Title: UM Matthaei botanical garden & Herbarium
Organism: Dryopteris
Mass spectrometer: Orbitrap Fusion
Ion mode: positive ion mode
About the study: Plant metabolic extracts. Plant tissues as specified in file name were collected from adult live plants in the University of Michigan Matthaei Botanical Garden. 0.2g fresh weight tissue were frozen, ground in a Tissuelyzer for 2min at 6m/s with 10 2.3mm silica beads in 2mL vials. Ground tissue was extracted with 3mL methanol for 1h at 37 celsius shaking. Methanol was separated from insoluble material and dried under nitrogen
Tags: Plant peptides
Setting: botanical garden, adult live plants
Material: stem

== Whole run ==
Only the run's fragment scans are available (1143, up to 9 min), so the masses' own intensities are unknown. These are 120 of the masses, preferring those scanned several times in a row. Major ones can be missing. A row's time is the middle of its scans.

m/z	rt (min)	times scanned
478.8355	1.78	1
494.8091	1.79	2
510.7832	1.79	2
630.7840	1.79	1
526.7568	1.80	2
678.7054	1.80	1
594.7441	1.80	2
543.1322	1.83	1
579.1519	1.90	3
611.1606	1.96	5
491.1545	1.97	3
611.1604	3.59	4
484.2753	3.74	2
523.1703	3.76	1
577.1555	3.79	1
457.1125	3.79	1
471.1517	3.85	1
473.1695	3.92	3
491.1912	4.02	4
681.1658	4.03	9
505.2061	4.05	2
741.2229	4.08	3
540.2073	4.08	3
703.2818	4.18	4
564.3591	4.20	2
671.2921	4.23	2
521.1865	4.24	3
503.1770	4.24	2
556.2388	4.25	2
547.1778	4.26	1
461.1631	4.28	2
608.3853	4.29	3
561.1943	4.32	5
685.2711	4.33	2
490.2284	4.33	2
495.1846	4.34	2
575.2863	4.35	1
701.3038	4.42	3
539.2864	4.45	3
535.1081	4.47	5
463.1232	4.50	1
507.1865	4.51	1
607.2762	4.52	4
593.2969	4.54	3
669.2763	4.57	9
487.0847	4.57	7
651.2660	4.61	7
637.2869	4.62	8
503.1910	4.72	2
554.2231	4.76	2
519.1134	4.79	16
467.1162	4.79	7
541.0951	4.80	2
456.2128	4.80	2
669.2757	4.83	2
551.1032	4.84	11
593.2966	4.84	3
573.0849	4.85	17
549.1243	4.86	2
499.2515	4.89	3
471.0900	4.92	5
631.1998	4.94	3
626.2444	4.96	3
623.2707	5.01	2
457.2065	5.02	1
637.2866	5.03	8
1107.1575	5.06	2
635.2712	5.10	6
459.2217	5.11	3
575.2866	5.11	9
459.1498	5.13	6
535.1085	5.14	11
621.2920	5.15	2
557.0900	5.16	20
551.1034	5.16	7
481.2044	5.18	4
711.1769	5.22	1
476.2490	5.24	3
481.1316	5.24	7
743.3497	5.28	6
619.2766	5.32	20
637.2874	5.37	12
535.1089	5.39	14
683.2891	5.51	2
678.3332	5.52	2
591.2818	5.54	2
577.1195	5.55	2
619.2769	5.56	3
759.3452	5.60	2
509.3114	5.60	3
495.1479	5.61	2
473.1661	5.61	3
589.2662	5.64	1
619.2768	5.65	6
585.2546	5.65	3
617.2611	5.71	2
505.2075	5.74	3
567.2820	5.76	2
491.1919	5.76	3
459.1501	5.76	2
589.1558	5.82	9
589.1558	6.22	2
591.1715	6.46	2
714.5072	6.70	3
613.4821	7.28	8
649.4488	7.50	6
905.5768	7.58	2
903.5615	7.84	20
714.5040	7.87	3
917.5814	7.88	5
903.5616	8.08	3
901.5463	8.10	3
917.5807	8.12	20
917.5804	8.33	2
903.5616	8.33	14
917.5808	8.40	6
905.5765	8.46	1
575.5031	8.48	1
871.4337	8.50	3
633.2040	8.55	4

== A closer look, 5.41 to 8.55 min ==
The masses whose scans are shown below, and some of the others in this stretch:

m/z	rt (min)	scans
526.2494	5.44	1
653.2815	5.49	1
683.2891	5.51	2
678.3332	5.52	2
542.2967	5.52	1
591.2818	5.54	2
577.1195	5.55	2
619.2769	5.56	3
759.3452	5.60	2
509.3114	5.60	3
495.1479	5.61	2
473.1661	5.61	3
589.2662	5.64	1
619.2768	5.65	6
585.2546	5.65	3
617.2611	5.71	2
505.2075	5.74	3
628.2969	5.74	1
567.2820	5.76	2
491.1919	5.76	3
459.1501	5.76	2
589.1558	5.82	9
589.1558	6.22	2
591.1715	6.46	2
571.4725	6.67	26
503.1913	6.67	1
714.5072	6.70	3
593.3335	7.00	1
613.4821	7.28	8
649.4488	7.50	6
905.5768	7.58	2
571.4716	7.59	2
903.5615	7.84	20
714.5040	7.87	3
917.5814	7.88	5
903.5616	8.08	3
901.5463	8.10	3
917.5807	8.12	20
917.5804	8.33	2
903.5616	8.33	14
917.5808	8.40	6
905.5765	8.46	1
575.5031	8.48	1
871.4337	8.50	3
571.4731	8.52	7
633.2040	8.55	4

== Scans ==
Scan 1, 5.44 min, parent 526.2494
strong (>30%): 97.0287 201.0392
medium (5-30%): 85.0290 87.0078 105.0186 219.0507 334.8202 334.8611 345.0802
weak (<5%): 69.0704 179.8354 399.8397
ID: Fragment formulas: 219.0507 C8H11O7+, 201.0392 C8H9O6+, 105.0186 C3H5O4+, 97.0287 C5H5O2+. Likely formula C22H36O13 ([M+NH4]+, ion C22H40NO13+). Confidence 0.96.

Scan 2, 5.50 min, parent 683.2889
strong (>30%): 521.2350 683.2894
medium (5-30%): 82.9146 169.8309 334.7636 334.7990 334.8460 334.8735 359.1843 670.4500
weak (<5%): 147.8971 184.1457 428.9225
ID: Neutral losses: C6H10O5 to 521.2350. Likely formula C31H48O15 ([M+Na]+, ion C31H48NaO15+). This ion alone may not settle the call. Confidence 0.76.

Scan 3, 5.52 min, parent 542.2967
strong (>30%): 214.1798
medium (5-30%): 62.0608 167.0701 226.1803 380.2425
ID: Neutral losses: C6H10O5 to 380.2425. Candidate ion formulas, none certain: C27H44NO10+ 0.76; C28H48NO5S2+ 0.11. If C27H44NO10+: fragments: 380.2425 C21H34NO5+, 226.1803 C13H24NO2+, 214.1798 C12H24NO2+, 167.0701 C9H11O3+. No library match.

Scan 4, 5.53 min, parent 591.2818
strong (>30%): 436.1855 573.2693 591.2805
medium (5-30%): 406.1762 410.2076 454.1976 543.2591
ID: Peaks explained: 573.2693 C32H37N4O6+, 543.2591 C31H35N4O5+, 454.1976 C24H28N3O6+, 436.1855 C24H26N3O5+, 410.2076 C23H28N3O4+, 406.1762 C23H24N3O4+. Likely formula C32H38N4O7 ([M+H]+, ion C32H39N4O7+). Confidence 0.83.

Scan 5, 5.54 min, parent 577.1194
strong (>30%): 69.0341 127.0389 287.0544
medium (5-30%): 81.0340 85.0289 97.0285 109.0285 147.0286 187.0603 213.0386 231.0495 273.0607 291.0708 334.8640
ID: Assigned ions: 287.0544 C15H11O6+, 127.0389 C6H7O3+, 69.0341 C4H5O+. Likely formula C26H24O15 ([M+H]+, ion C26H25O15+). Confidence 0.98.

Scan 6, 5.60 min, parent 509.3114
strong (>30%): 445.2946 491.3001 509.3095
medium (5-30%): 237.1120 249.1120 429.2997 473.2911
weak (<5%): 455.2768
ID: Neutral losses: H2O to 491.3001, 2 H2O to 473.2911, CH2O2 + H2O to 445.2946. Assigned product ions: 491.3001 C28H43O7+, 473.2911 C28H41O6+, 445.2946 C27H41O5+. Best ion formula, uncertain: C28H45O8+. Confidence 0.72.

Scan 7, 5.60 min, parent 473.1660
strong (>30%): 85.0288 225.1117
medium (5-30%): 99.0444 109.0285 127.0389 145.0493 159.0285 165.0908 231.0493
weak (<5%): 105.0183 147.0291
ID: The ion is C21H29O12+. Confidence 0.98. Likely class: Organooxygen compounds.

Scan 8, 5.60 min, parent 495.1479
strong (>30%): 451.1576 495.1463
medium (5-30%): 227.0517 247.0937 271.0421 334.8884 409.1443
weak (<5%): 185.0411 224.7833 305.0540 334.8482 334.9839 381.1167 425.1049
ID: Peaks explained: 451.1576 C20H28NaO10+, 425.1049 C17H22NaO11+, 271.0421 C9H12NaO8+, 247.0937 C12H16NaO4+, 227.0517 C8H12NaO6+. Likely formula C21H28O12 ([M+Na]+, ion C21H28NaO12+). Confidence 0.98.

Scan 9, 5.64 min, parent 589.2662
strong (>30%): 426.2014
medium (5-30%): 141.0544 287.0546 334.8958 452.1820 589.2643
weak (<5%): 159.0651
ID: Best ion formula, uncertain: C32H37N4O7+. This scan alone may not settle the call. Confidence 0.71.
Ranked candidates for C32H36N4O7 [M+H]+:
  CCOC(=O)C1=C(C)NC(C)=C(C(=O)OCCN2CCN(C(=O)C=Cc3ccccc3)CC2)C1c1cccc([N+](=O)[O-])c1 0.08
  CCOC(=O)C1=C(C)NC(C)=C(C(=O)OCCCCCCOc2cc(-c3ccccc3)[nH]n2)C1c1ccccc1[N+](=O)[O-] 0.05
  CCOC(=O)C1=C(C)NC(C)=C(C(=O)OCCCCCCOc2cc(-c3ccccc3)[nH]n2)C1c1cccc([N+](=O)[O-])c1 0.04
  other 0.83

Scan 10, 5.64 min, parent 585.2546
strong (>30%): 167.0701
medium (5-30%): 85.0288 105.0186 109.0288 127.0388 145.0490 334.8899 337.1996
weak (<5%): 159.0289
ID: Assigned ions: 167.0701 C9H11O3+, 127.0388 C6H7O3+, 85.0288 C4H5O2+. Best ion formula, uncertain: C28H41O13+. Confidence 0.78.

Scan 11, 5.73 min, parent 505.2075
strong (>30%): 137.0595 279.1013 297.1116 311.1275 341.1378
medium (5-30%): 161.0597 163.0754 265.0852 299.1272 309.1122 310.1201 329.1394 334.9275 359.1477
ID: Fragment formulas: 341.1378 C20H21O5+, 311.1275 C19H19O4+, 299.1272 C18H19O4+, 297.1116 C18H17O4+, 279.1013 C18H15O3+, 137.0595 C8H9O2+. Best ion formula, uncertain: C26H33O10+. Confidence 0.58.

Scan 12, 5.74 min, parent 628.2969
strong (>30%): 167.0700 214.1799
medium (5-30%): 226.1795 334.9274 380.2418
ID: Fragments: 214.1799 C12H24NO2+, 167.0700 C9H11O3+. Best ion formula, uncertain: C30H46NO13+. Confidence 0.78.

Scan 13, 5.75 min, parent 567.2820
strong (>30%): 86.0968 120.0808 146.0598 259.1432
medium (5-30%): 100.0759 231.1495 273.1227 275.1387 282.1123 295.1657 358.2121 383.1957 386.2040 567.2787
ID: Assigned ions: 120.0808 C8H10N+, 86.0968 C5H12N+. Best ion formula, uncertain: C30H39N4O7+. Confidence 0.65.

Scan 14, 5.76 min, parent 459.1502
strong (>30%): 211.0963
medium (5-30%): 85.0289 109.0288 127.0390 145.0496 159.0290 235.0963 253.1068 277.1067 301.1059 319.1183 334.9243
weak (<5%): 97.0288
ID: Assigned product ions: 277.1067 C15H17O5+, 253.1068 C13H17O5+, 235.0963 C13H15O4+, 211.0963 C11H15O4+, 127.0390 C6H7O3+, 85.0289 C4H5O2+. The ion is C20H27O12+. Confidence 1.00.

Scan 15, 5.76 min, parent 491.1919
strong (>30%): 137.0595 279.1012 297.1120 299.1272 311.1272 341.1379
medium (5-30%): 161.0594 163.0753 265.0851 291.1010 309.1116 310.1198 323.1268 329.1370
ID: Neutral losses: C6H12O6 to 311.1272. Fragment formulas: 341.1379 C20H21O5+, 311.1272 C19H19O4+, 297.1120 C18H17O4+, 279.1012 C18H15O3+. Likely formula C25H30O10 ([M+H]+, ion C25H31O10+). Confidence 0.75.

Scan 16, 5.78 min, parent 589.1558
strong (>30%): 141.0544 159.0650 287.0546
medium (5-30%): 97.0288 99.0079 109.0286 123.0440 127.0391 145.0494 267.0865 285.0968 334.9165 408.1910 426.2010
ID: Assigned ions: 287.0546 C15H11O6+, 159.0650 C7H11O4+, 141.0544 C7H9O3+, 127.0391 C6H7O3+. Likely formula C28H28O14 ([M+H]+, ion C28H29O14+). Confidence 0.74.

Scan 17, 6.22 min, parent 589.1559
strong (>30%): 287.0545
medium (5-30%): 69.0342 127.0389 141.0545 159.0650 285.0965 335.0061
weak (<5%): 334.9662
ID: Fragment formulas: 287.0545 C15H11O6+, 285.0965 C13H17O7+, 159.0650 C7H11O4+, 141.0545 C7H9O3+, 127.0389 C6H7O3+, 69.0342 C4H5O+. Likely formula C28H28O14 ([M+H]+, ion C28H29O14+). Confidence 0.74.

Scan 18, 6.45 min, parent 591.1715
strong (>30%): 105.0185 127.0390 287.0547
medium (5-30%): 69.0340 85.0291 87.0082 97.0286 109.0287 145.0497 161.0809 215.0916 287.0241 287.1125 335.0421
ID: Fragments: 287.0547 C15H11O6+, 127.0390 C6H7O3+, 105.0185 C3H5O4+. Likely formula C28H30O14 ([M+H]+, ion C28H31O14+). Confidence 0.96.
Ranked candidates for C28H30O14 [M+H]+:
  CCCCOC(=O)CC(=O)OCC1OC(Oc2c(-c3ccc(O)cc3)oc3cc(O)cc(O)c3c2=O)C(O)C(O)C1O (in silico) 0.15
  other 0.85

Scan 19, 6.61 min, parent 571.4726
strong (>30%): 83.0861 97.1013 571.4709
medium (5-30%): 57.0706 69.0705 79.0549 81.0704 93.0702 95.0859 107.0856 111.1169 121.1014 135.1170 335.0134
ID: Assigned product ions: 97.1013 C7H13+, 83.0861 C6H11+. Best ion formula, uncertain: C37H63O4+.

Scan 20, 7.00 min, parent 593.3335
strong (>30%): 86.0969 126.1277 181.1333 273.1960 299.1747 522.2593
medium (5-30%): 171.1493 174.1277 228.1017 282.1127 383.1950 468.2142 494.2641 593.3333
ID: Low-mass fragments fit 174.1277 C12H16N+, 126.1277 C8H16N+, 86.0969 C5H12N+. Formula: undetermined. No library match.

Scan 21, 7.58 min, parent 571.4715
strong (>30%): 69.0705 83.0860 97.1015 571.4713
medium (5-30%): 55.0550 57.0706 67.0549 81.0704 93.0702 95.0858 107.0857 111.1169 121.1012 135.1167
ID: Assigned ions: 121.1012 C9H13+, 97.1015 C7H13+, 83.0860 C6H11+, 69.0705 C5H9+. Best ion formula, uncertain: C37H63O4+.

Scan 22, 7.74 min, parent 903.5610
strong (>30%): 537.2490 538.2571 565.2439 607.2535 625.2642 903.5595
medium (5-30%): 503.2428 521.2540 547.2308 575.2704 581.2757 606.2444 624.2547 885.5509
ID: Neutral losses: H2O to 885.5509. Peaks explained: 625.2642 C35H37N4O7+, 565.2439 C33H33N4O5+. Tentatively C=Cc1c(C)c2cc3nc(c4c5nc(cc6[nH]c(cc1[nH]2)c(C)c6CC)C(C)=C5C(=O)OC4(O)C(=O)OC)C(CCC(=O)OCC=C(C)CCCC(C)CCCC(C)CCCC(C)C)C3C or a related isomer (C55H74N4O7, [M+H]+). Confidence 0.62.

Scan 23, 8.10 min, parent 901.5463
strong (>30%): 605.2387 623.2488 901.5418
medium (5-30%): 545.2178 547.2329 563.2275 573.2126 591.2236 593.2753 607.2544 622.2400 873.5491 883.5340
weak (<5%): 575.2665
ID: Neutral losses: H2O to 883.5340. Assigned ions: 623.2488 C35H35N4O7+, 605.2387 C35H33N4O6+, 545.2178 C33H29N4O4+. Best ion formula, uncertain: C55H73N4O7+. Confidence 0.64.
Ranked candidates for C55H72N4O7 [M+H]+:
  C=CC1=C(C)C2=NC1=CC1=NC(=C(CC)C1=CO)C=c1[nH]c3c(c1C)C(=O)C(O)(C(=O)OC)C=3C1=NC(=C2)C(C)C1CCC(=O)OCC=C(C)CCCC(C)CCCC(C)CCCC(C)C 0.50
  other 0.50

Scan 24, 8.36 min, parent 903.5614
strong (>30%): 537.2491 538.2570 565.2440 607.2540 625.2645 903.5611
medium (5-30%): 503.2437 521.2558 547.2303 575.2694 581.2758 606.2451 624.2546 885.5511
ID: Neutral losses: H2O to 885.5511. Fragments: 885.5511 C55H73N4O6+, 625.2645 C35H37N4O7+, 607.2540 C35H35N4O6+, 581.2758 C34H37N4O5+, 565.2440 C33H33N4O5+, 537.2491 C32H33N4O4+. Tentatively C=Cc1c(C)c2cc3nc(c4c5nc(cc6[nH]c(cc1[nH]2)c(C)c6CC)C(C)=C5C(=O)OC4(O)C(=O)OC)C(CCC(=O)OCC=C(C)CCCC(C)CCCC(C)CCCC(C)C)C3C or a related isomer (C55H74N4O7, [M+H]+). Confidence 0.62. Likely class: Tetrapyrroles and derivatives.

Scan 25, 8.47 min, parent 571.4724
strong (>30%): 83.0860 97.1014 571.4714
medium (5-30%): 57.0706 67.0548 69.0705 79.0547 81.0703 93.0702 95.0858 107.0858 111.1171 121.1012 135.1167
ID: Fragments: 121.1012 C9H13+, 97.1014 C7H13+, 83.0860 C6H11+, 69.0705 C5H9+. Best ion formula, uncertain: C37H63O4+.

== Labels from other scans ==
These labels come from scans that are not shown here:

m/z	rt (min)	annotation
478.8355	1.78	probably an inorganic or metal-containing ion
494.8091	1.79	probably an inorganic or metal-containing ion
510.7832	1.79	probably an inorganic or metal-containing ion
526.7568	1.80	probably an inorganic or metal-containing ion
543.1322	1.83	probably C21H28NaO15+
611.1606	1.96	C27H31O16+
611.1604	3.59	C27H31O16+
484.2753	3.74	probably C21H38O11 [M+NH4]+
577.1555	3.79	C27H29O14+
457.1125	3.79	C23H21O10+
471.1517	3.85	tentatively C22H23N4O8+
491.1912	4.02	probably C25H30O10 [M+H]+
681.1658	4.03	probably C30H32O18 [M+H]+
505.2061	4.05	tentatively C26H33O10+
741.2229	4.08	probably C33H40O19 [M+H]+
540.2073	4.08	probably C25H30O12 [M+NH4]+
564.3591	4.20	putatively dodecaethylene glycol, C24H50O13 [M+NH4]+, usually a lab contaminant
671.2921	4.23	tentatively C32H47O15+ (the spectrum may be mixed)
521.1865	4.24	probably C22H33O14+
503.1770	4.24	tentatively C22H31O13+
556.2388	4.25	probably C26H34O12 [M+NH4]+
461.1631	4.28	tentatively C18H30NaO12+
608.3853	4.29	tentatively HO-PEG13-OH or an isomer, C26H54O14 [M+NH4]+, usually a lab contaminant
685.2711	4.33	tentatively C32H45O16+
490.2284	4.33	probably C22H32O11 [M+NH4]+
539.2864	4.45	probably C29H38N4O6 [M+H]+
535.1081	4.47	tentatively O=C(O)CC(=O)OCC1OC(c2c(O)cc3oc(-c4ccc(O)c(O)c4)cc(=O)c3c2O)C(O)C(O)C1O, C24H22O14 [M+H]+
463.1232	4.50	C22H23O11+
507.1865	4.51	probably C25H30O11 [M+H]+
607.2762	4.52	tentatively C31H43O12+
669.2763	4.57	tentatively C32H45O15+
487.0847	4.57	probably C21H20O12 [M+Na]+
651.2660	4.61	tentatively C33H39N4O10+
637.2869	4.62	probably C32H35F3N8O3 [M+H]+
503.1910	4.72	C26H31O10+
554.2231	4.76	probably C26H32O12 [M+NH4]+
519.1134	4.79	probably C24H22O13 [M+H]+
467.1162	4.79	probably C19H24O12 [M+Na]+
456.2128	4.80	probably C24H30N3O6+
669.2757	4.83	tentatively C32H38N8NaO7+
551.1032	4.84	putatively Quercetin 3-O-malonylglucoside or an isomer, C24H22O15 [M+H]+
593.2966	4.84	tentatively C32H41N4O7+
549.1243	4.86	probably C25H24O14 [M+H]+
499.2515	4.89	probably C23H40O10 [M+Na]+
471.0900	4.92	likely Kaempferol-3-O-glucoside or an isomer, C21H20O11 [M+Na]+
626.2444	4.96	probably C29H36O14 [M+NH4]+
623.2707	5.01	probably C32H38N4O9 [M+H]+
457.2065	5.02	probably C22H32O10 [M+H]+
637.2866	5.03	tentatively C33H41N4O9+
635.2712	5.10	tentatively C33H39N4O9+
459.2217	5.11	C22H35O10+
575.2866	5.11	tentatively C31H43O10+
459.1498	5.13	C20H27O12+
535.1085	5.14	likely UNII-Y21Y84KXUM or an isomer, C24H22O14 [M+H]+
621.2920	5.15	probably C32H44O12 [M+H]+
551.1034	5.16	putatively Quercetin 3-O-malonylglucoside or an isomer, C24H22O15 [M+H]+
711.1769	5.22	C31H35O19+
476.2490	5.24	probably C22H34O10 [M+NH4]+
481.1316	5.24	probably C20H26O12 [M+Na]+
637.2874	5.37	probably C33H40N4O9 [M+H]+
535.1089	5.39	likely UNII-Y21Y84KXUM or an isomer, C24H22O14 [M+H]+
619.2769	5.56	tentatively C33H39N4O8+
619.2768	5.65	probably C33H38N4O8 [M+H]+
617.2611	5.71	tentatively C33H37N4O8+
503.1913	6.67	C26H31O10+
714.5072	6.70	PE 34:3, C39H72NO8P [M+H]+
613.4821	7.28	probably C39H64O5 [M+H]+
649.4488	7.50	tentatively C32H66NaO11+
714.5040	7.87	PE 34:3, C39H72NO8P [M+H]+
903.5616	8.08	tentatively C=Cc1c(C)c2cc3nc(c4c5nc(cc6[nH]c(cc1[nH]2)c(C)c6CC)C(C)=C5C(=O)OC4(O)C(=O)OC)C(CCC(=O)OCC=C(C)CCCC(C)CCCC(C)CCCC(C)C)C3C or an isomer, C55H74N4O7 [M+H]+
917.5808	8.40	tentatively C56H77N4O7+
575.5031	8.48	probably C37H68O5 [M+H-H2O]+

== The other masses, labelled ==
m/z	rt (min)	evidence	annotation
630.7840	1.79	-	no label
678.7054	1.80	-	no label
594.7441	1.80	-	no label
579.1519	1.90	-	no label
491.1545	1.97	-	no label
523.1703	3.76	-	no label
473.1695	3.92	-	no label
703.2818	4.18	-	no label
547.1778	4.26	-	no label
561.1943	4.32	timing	probably [M+Na]+ of the molecule that gives 556.2388 (C26H34O12)
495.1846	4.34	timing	probably [M+Na]+ of the molecule that gives 490.2284 (C22H32O11)
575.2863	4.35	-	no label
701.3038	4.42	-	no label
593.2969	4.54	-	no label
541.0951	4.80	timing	probably [M+Na]+ of the molecule that gives 519.1134 (C24H22O13)
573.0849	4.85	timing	probably [M+Na]+ of the molecule that gives 551.1032 (putatively Quercetin 3-O-malonylglucoside or an isomer)
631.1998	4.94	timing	probably [M+Na]+ of the molecule that gives 626.2444 (C29H36O14)
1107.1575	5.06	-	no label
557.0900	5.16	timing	probably [M+Na]+ of the molecule that gives 535.1085 (likely UNII-Y21Y84KXUM or an isomer)
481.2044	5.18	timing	probably [M+Na]+ of the molecule that gives 476.2490 (C22H34O10)
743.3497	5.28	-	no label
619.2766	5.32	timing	probably [M+H-H2O]+ of the molecule that gives 637.2874 (C33H40N4O9)
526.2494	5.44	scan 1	probably C22H36O13 [M+NH4]+
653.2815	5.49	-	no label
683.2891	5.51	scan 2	probably C31H48O15 [M+Na]+
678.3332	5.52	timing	probably [M+NH4]+ of the molecule that gives 683.2891 (C31H48O15)
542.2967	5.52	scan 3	no label
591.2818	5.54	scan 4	probably C32H38N4O7 [M+H]+
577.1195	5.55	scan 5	probably C26H24O15 [M+H]+
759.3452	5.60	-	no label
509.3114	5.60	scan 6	tentatively C28H45O8+
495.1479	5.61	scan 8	probably C21H28O12 [M+Na]+
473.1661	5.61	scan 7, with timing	probably [M+H]+ of the molecule that gives 495.1479 (C21H28O12)
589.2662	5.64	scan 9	tentatively C32H37N4O7+
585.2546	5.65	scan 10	tentatively C28H41O13+
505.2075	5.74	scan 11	tentatively C26H33O10+
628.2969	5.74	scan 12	tentatively C30H46NO13+
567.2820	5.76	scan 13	tentatively C30H39N4O7+
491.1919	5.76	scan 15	probably C25H30O10 [M+H]+
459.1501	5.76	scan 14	C20H27O12+
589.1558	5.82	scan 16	probably C28H28O14 [M+H]+
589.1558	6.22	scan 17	probably C28H28O14 [M+H]+
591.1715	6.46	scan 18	probably C28H30O14 [M+H]+
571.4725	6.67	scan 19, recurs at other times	tentatively C37H63O4+ (perhaps background, or a peak's tail)
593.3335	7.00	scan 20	no label
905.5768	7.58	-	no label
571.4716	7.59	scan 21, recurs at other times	tentatively C37H63O4+ (perhaps background, or a peak's tail)
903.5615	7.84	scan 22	tentatively C=Cc1c(C)c2cc3nc(c4c5nc(cc6[nH]c(cc1[nH]2)c(C)c6CC)C(C)=C5C(=O)OC4(O)C(=O)OC)C(CCC(=O)OCC=C(C)CCCC(C)CCCC(C)CCCC(C)C)C3C or an isomer, C55H74N4O7 [M+H]+
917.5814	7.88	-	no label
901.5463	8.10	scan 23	tentatively C55H73N4O7+
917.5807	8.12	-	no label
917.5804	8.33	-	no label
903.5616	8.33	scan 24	tentatively C=Cc1c(C)c2cc3nc(c4c5nc(cc6[nH]c(cc1[nH]2)c(C)c6CC)C(C)=C5C(=O)OC4(O)C(=O)OC)C(CCC(=O)OCC=C(C)CCCC(C)CCCC(C)CCCC(C)C)C3C or an isomer, C55H74N4O7 [M+H]+
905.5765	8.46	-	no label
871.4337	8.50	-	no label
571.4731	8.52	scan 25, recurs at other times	tentatively C37H63O4+ (perhaps background, or a peak's tail)
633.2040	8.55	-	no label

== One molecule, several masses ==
- At 4.25 min, 2 masses probably come from one molecule, C26H34O12: 556.2388 [M+NH4]+ and 561.1943 [M+Na]+.
- At 4.33 min, 2 masses probably come from one molecule, C22H32O11: 490.2284 [M+NH4]+ and 495.1846 [M+Na]+.
- At 4.79 min, 2 masses probably come from one molecule, C24H22O13: 519.1134 [M+H]+ and 541.0951 [M+Na]+.
- At 4.84 min, 2 masses probably come from one molecule, putatively Quercetin 3-O-malonylglucoside or an isomer (C24H22O15): 551.1032 [M+H]+ and 573.0849 [M+Na]+.
- At 4.96 min, 2 masses probably come from one molecule, C29H36O14: 626.2444 [M+NH4]+ and 631.1998 [M+Na]+.
- At 5.14 min, 2 masses probably come from one molecule, likely UNII-Y21Y84KXUM or an isomer (C24H22O14): 535.1085 [M+H]+ and 557.0900 [M+Na]+.
- At 5.24 min, 2 masses probably come from one molecule, C22H34O10: 476.2490 [M+NH4]+ and 481.2044 [M+Na]+.
- At 5.37 min, 2 masses probably come from one molecule, C33H40N4O9: 637.2874 [M+H]+ and 619.2766 [M+H-H2O]+.
- At 5.51 min, 2 masses probably come from one molecule, C31H48O15: 683.2891 [M+Na]+ and 678.3332 [M+NH4]+.
- At 5.61 min, 2 masses probably come from one molecule, C21H28O12: 495.1479 [M+Na]+ and 473.1661 [M+H]+.